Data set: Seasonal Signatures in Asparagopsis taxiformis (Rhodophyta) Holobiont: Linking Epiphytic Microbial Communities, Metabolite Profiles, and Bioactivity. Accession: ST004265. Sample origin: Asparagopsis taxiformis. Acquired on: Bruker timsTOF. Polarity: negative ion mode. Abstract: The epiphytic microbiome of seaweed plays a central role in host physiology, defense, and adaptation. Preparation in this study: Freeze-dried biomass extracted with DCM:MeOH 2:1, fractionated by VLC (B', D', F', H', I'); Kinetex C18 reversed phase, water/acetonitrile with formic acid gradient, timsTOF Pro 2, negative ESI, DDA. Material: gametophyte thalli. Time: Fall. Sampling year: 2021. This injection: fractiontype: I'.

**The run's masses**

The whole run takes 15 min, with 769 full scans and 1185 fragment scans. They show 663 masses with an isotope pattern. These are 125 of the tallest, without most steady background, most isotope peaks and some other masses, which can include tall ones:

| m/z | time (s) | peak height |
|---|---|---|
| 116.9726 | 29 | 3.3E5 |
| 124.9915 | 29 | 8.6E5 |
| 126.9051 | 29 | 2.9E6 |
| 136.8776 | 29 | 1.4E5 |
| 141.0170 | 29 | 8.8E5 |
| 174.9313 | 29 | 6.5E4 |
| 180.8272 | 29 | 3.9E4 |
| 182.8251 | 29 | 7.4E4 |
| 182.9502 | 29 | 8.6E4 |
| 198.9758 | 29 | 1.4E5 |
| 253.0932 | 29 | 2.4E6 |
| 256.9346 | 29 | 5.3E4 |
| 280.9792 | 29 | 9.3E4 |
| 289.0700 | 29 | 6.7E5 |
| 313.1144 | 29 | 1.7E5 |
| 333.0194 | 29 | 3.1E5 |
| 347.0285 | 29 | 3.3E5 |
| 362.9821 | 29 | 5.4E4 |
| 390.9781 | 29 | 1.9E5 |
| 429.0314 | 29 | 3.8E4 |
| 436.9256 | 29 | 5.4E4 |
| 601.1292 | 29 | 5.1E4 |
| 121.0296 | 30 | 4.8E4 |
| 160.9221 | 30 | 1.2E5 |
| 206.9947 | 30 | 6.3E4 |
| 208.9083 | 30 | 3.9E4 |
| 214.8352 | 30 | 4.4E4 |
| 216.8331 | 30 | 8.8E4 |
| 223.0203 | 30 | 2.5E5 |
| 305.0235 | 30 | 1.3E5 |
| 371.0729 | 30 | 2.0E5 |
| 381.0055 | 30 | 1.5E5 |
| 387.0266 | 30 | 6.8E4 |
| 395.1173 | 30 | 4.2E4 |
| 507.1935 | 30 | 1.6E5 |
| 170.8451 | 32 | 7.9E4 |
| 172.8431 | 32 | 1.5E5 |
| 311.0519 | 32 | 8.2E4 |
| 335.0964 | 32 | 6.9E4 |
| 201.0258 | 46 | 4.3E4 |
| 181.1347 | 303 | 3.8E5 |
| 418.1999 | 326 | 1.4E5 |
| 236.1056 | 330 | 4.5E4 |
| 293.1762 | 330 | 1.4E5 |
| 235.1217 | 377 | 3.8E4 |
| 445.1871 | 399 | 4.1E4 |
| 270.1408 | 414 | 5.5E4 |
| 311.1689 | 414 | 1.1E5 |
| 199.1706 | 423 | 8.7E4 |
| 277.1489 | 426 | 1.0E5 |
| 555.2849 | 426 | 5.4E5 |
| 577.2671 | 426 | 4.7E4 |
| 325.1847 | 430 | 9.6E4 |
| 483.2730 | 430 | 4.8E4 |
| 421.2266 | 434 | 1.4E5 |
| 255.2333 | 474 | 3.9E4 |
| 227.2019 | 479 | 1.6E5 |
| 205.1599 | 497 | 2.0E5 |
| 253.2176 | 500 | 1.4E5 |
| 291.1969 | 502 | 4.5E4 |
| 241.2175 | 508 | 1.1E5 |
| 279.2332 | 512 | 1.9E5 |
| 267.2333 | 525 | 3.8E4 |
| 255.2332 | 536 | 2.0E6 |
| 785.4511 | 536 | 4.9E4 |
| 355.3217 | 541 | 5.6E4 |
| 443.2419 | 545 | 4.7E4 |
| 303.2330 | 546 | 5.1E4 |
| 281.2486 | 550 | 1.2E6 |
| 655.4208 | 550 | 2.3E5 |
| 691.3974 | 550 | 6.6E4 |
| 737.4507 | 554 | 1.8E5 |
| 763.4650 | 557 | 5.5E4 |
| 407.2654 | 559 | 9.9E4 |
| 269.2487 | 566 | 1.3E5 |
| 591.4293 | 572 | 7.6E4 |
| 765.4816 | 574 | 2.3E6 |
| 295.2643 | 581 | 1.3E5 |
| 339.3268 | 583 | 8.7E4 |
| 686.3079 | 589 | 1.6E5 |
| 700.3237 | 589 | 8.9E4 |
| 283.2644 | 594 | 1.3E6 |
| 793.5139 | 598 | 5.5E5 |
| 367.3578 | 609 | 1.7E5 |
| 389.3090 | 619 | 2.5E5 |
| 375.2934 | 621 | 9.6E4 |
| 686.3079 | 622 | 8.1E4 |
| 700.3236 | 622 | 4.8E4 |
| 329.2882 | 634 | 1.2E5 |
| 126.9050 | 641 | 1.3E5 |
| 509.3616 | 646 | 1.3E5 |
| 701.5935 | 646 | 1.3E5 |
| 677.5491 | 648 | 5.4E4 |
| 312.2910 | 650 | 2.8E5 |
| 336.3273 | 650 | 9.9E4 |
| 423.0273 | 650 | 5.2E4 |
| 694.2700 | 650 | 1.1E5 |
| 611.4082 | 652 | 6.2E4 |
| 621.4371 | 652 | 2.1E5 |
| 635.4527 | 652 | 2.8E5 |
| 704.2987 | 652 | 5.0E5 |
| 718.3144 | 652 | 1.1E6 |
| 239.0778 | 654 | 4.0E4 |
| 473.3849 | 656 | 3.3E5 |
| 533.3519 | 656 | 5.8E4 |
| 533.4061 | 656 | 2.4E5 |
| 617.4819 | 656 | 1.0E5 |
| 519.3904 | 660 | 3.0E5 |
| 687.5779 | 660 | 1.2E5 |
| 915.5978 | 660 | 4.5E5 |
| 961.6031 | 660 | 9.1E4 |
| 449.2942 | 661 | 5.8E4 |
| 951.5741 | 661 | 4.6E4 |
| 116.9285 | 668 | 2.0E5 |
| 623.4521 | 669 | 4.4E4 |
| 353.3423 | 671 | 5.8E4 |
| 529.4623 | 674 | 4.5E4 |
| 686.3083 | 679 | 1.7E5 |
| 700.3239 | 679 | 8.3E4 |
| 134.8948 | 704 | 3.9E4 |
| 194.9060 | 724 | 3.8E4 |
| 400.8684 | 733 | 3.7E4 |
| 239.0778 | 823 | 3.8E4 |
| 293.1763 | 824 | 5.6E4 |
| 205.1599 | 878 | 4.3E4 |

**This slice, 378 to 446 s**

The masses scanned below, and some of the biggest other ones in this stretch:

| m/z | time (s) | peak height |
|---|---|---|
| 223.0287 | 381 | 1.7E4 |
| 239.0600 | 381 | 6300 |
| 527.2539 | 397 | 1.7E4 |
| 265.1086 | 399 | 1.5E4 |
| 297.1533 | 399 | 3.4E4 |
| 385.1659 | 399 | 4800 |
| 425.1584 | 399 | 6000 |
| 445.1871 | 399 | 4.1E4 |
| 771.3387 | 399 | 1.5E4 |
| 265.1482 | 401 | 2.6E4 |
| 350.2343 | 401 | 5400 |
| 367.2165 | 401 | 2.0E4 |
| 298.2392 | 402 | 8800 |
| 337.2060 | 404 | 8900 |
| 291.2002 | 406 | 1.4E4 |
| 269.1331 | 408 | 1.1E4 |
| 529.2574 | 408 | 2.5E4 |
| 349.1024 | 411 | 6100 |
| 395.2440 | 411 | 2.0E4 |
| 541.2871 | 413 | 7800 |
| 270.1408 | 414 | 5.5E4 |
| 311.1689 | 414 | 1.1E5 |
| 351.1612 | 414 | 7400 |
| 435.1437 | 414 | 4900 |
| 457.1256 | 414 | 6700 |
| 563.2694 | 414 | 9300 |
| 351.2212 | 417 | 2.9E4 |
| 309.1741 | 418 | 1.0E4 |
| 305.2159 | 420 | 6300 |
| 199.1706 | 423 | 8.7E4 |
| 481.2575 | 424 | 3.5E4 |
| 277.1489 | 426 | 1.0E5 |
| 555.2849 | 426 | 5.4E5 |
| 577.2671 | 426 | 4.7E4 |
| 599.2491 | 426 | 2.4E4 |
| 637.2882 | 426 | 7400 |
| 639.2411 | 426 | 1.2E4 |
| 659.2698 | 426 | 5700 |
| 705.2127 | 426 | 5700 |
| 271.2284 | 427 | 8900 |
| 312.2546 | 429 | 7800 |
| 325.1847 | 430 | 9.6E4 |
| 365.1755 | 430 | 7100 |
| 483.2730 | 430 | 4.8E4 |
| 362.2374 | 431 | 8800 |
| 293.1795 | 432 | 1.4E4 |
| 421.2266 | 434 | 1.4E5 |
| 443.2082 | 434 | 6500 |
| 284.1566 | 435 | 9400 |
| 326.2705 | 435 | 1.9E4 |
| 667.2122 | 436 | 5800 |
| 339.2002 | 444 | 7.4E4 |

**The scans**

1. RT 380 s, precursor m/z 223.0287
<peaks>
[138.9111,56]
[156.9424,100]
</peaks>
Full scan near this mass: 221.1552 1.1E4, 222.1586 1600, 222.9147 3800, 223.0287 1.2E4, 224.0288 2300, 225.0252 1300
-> Reads as inorganic or metal-containing ion. This scan alone may not settle the call. (p = 0.78)

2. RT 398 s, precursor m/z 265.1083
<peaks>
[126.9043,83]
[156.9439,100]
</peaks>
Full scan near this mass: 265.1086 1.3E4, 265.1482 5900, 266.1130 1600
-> Composition C14H17O5-; not identified further. This scan alone may not settle the call.

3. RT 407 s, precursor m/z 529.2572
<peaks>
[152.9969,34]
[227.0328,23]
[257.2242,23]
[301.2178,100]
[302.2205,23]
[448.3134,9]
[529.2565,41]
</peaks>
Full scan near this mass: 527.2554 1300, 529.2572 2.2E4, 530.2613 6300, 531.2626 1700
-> [M-H]- of LPG 20:5, C26H43O9P (rule-based lipid annotation).
Annotated peaks:
- m/z 529.2565 C26H42O9P- (precursor)
- m/z 301.2178 C20H29O2-
- m/z 227.0328 C6H12O7P-
- m/z 152.9969 C3H6O5P-

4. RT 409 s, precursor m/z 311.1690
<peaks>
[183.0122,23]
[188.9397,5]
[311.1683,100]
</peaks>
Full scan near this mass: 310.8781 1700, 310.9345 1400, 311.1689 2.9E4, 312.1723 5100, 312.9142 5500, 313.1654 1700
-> C17H27O3S-; most likely C17H28O3S as [M-H]-. No structure assigned. (p = 0.84).
Annotated peaks:
- m/z 311.1683 C17H27O3S- (precursor)
- m/z 183.0122 C8H7O3S- (C9H20 lost)
Candidates for C17H28O3S [M-H]-, with the chance of each:
- 14% 4-undecan-3-ylbenzenesulfonic acid, CCCCCCCCC(CC)c1ccc(S(=O)(=O)O)cc1
- 11% 4-undecylbenzenesulfonic acid, CCCCCCCCCCCc1ccc(S(=O)(=O)O)cc1
- 6% C11-LAS, CCCCCCC(CCCC)c1ccc(S(=O)(=O)O)cc1
- 4% 4-undecan-6-ylbenzenesulfonic acid, CCCCCC(CCCCC)c1ccc(S(=O)(=O)O)cc1
- 3% 4-undecan-4-ylbenzenesulfonic acid, CCCCCCCC(CCC)c1ccc(S(=O)(=O)O)cc1 (in silico)
- 62% not listed

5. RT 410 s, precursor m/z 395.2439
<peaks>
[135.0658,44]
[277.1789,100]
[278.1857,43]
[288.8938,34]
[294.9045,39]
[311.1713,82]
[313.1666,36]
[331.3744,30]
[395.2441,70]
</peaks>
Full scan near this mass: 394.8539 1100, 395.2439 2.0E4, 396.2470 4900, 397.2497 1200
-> Tentative composition C22H35O6-.

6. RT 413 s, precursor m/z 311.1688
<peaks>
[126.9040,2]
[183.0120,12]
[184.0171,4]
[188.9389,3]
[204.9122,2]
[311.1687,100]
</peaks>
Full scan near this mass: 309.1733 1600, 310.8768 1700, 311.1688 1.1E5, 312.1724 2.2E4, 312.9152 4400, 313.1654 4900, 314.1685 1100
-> C17H27O3S-; most likely C17H28O3S as [M-H]-. No structure assigned. (p = 0.88).
Annotated peaks:
- m/z 311.1687 C17H27O3S- (precursor)
- m/z 183.0120 C8H7O3S- (C9H20 lost)
Candidates for C17H28O3S [M-H]-, with the chance of each:
- 28% 4-undecylbenzenesulfonic acid, CCCCCCCCCCCc1ccc(S(=O)(=O)O)cc1
- 14% 4-undecan-3-ylbenzenesulfonic acid, CCCCCCCCC(CC)c1ccc(S(=O)(=O)O)cc1
- 6% C11-LAS, CCCCCCC(CCCC)c1ccc(S(=O)(=O)O)cc1
- 5% 4-undecan-2-ylbenzenesulfonic acid, CCCCCCCCCC(C)c1ccc(S(=O)(=O)O)cc1
- 47% not listed

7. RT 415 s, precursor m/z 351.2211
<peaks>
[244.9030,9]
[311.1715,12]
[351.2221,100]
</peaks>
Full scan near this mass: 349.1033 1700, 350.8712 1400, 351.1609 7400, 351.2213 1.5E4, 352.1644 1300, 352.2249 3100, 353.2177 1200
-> Composition C17H35O5S-; not identified further. This scan alone may not settle the call.

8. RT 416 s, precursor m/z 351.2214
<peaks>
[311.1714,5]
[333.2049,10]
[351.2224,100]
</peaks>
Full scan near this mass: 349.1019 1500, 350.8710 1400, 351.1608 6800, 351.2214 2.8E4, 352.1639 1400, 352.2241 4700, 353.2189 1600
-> Composition C17H35O5S-; not identified further. This scan alone may not settle the call.

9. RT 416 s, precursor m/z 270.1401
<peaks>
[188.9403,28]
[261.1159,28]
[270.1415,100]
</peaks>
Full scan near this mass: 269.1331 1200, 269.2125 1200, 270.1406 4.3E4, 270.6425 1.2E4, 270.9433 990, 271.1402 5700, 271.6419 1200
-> Reads as multiply charged ion. This ion alone may not settle the call. (p = 0.90)

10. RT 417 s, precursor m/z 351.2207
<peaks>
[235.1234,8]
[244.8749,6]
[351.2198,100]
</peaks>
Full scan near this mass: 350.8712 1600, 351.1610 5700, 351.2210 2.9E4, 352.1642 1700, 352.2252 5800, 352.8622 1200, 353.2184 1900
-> Composition C17H35O5S-; not identified further. This scan alone may not settle the call.

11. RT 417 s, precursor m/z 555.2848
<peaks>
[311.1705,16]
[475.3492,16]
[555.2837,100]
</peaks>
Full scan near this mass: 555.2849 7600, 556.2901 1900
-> Likely the lipid SQMG 16:0 (C25H48O11S, [M-H]-). This scan alone may not settle the call. (p = 0.77).
Annotated peaks:
- m/z 555.2837 C25H47O11S- (precursor)
- m/z 311.1705 C13H27O8-

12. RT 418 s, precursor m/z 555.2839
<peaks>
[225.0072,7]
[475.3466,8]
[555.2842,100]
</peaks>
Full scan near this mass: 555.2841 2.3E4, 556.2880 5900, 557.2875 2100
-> Composition C25H47O11S-; not identified further. This scan alone may not settle the call.

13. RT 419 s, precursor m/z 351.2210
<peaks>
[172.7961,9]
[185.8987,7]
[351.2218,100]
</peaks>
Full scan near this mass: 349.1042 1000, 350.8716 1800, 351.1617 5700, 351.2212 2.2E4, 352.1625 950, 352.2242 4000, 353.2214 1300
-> Composition C17H35O5S-; not identified further. This scan alone may not settle the call.

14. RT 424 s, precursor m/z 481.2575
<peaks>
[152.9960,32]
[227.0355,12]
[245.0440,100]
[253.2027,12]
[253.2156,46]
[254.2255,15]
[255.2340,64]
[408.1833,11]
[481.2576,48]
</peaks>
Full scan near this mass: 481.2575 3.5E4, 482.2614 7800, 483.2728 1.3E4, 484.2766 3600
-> Lipid: LPG 16:1 (C22H43O9P, [M-H]-). The chain is known only by its carbons and double bonds.
Annotated peaks:
- m/z 481.2576 C22H42O9P- (precursor)
- m/z 255.2340 C16H31O2-
- m/z 245.0440 C6H14O8P-
- m/z 152.9960 C3H6O5P-

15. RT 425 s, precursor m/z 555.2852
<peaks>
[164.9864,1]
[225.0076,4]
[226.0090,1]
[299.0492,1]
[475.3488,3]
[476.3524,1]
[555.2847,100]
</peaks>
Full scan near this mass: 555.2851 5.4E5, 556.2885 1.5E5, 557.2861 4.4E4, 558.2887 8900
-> A weak lead: SQMG 16:0, C25H48O11S, [M-H]-.

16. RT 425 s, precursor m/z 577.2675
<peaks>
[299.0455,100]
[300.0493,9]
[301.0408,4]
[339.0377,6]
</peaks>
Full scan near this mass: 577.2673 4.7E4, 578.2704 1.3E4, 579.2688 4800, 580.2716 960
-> Appears at about the same time as scan 11, and the two masses fit one molecule, C25H48O11S, as [M-H]- there and [M+Na-2H]- here. A weak lead: SQMG 16:0, C25H48O11S, [M+Na-2H]-. This ion alone may not settle the call. (p = 0.67).
Annotated peaks:
- m/z 339.0377 C9H16NaO10S-
- m/z 299.0455 C9H15O9S-

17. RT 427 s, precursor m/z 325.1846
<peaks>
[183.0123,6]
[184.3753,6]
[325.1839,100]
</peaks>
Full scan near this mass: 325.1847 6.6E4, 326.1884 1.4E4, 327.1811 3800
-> C18H29O3S-; most likely C18H30O3S as [M-H]-. No structure assigned. (p = 0.93). Class: Benzene and substituted derivatives. This scan alone may not settle the call.
Annotated peaks:
- m/z 325.1839 C18H29O3S- (precursor)
- m/z 183.0123 C8H7O3S- (C10H22 lost)
Candidates for C18H30O3S [M-H]-, with the chance of each:
- 17% 4-dodecan-3-ylbenzenesulfonic acid, CCCCCCCCCC(CC)c1ccc(S(=O)(=O)O)cc1
- 7% 4-dodecan-2-ylbenzenesulfonic acid, CCCCCCCCCCC(C)c1ccc(S(=O)(=O)O)cc1
- 5% Dodecylbenzenesulfonic acid, CCCCCCCCCCCCc1ccc(S(=O)(=O)O)cc1
- 71% not listed

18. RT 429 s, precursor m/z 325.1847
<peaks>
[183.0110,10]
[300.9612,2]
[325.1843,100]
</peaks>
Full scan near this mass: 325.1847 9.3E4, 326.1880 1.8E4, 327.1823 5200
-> Composition C18H29O3S-; not identified further. This scan alone may not settle the call.

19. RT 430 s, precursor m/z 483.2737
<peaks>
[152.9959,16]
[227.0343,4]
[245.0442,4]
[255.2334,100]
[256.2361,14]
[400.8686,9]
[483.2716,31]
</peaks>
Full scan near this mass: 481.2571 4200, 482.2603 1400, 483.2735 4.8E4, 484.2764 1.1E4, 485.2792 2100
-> Lipid: LPG 16:0 (C22H45O9P, [M-H]-). Branching and the place of the chain on the backbone are not determined.
Annotated peaks:
- m/z 483.2716 C22H44O9P- (precursor)
- m/z 255.2334 C16H31O2-
- m/z 152.9959 C3H6O5P-

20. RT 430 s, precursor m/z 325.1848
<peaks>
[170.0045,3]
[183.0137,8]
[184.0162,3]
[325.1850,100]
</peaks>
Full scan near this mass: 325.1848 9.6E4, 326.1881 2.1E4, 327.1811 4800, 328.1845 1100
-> Composition C18H29O3S-; not identified further. This scan alone may not settle the call.

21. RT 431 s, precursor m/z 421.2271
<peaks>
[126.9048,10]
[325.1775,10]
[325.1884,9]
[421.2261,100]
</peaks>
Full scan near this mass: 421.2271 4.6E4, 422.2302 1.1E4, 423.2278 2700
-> Tentative composition C20H37O7S-. This scan alone may not settle the call.

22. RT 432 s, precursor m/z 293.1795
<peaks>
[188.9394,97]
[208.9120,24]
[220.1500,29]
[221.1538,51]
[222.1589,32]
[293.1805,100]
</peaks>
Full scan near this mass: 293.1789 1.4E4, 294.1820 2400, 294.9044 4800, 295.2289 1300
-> Composition C14H29O4S-; not identified further. This scan alone may not settle the call.

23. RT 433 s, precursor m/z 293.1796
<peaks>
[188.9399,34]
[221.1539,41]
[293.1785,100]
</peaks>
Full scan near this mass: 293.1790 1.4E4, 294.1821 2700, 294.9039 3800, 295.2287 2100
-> Composition C14H29O4S-; not identified further. This scan alone may not settle the call. (p = 0.96).
Annotated peaks:
- m/z 293.1785 C14H29O4S- (precursor)
- m/z 221.1539 C14H21O2-
Candidates for C14H30O4S [M-H]-, with the chance of each:
- 31% sodium-tetradecyl-sulfate, CCCCC(CC)CCC(CC(C)C)OS(=O)(=O)O
- 3% Myristyl sulfate, CCCCCCCCCCCCCCOS(=O)(=O)O
- 66% not listed

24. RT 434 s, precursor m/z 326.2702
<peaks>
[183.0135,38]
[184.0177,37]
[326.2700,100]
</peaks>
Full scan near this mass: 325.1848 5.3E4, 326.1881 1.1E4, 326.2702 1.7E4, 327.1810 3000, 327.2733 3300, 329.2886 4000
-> Tentative composition C19H36NO3-. This scan alone may not settle the call.

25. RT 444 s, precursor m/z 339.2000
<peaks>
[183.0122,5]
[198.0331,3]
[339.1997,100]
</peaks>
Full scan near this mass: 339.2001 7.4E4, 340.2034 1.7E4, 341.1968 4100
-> Tentative composition C19H31O3S-. (p = 0.54).
Annotated peaks:
- m/z 339.1997 C19H31O3S- (precursor)
- m/z 183.0122 C8H7O3S- (C11H24 lost)
Candidates for C19H32O3S [M-H]-, with the chance of each:
- 13% 4-tridecan-3-ylbenzenesulfonic acid, CCCCCCCCCCC(CC)c1ccc(S(=O)(=O)O)cc1
- 5% 4-(6-methyldodecan-3-yl)benzenesulfonic acid, CCCCCCC(C)CCC(CC)c1ccc(S(=O)(=O)O)cc1
- 82% not listed

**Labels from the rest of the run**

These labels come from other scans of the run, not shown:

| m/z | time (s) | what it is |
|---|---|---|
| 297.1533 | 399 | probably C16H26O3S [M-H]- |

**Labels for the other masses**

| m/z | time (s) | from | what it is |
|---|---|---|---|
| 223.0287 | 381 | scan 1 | probably an inorganic or metal-containing ion |
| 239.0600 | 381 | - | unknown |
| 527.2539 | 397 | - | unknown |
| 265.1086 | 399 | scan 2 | probably C14H17O5- |
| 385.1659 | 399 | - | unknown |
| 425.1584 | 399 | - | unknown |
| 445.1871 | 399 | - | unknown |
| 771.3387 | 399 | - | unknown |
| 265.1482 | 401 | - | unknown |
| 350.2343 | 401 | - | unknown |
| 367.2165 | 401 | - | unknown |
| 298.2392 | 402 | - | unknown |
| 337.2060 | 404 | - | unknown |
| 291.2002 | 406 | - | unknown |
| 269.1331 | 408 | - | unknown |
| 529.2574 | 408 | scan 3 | LPG 20:5, C26H43O9P [M-H]- |
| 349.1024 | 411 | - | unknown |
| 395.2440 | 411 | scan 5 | tentatively C22H35O6- |
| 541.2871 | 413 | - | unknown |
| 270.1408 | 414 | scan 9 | probably a multiply charged ion |
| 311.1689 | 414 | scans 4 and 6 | probably C17H28O3S [M-H]- |
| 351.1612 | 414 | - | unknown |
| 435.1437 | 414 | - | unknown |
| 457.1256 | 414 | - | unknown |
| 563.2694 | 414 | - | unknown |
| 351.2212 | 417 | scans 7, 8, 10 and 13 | probably C17H35O5S- |
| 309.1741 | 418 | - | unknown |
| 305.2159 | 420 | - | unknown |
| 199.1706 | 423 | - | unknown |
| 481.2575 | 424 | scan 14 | LPG 16:1, C22H43O9P [M-H]- |
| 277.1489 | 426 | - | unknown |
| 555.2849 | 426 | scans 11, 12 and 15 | likely SQMG 16:0, C25H48O11S [M-H]- |
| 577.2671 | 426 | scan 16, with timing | probably [M+Na-2H]- of the molecule that gives 555.2849 (likely SQMG 16:0) |
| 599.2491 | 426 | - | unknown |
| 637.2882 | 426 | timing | probably [M-H+CH3COONa]- of the molecule that gives 555.2849 (likely SQMG 16:0) |
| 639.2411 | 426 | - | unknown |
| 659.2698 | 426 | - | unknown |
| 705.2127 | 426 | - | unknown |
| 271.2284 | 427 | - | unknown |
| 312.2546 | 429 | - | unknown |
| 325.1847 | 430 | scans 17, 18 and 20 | probably C18H30O3S [M-H]- |
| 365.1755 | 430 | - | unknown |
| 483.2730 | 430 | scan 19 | LPG 16:0, C22H45O9P [M-H]- |
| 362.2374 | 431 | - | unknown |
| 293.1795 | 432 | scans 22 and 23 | probably C14H29O4S- |
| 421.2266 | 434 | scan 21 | tentatively C20H37O7S- |
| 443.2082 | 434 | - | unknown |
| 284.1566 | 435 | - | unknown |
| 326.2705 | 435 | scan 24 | tentatively C19H36NO3- |
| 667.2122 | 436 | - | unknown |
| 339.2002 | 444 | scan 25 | tentatively C19H31O3S- |

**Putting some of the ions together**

- At 426 s, 3 masses probably come from one molecule, likely SQMG 16:0 (C25H48O11S): 555.2849 [M-H]-, 577.2671 [M+Na-2H]- and 637.2882 [M-H+CH3COONa]-.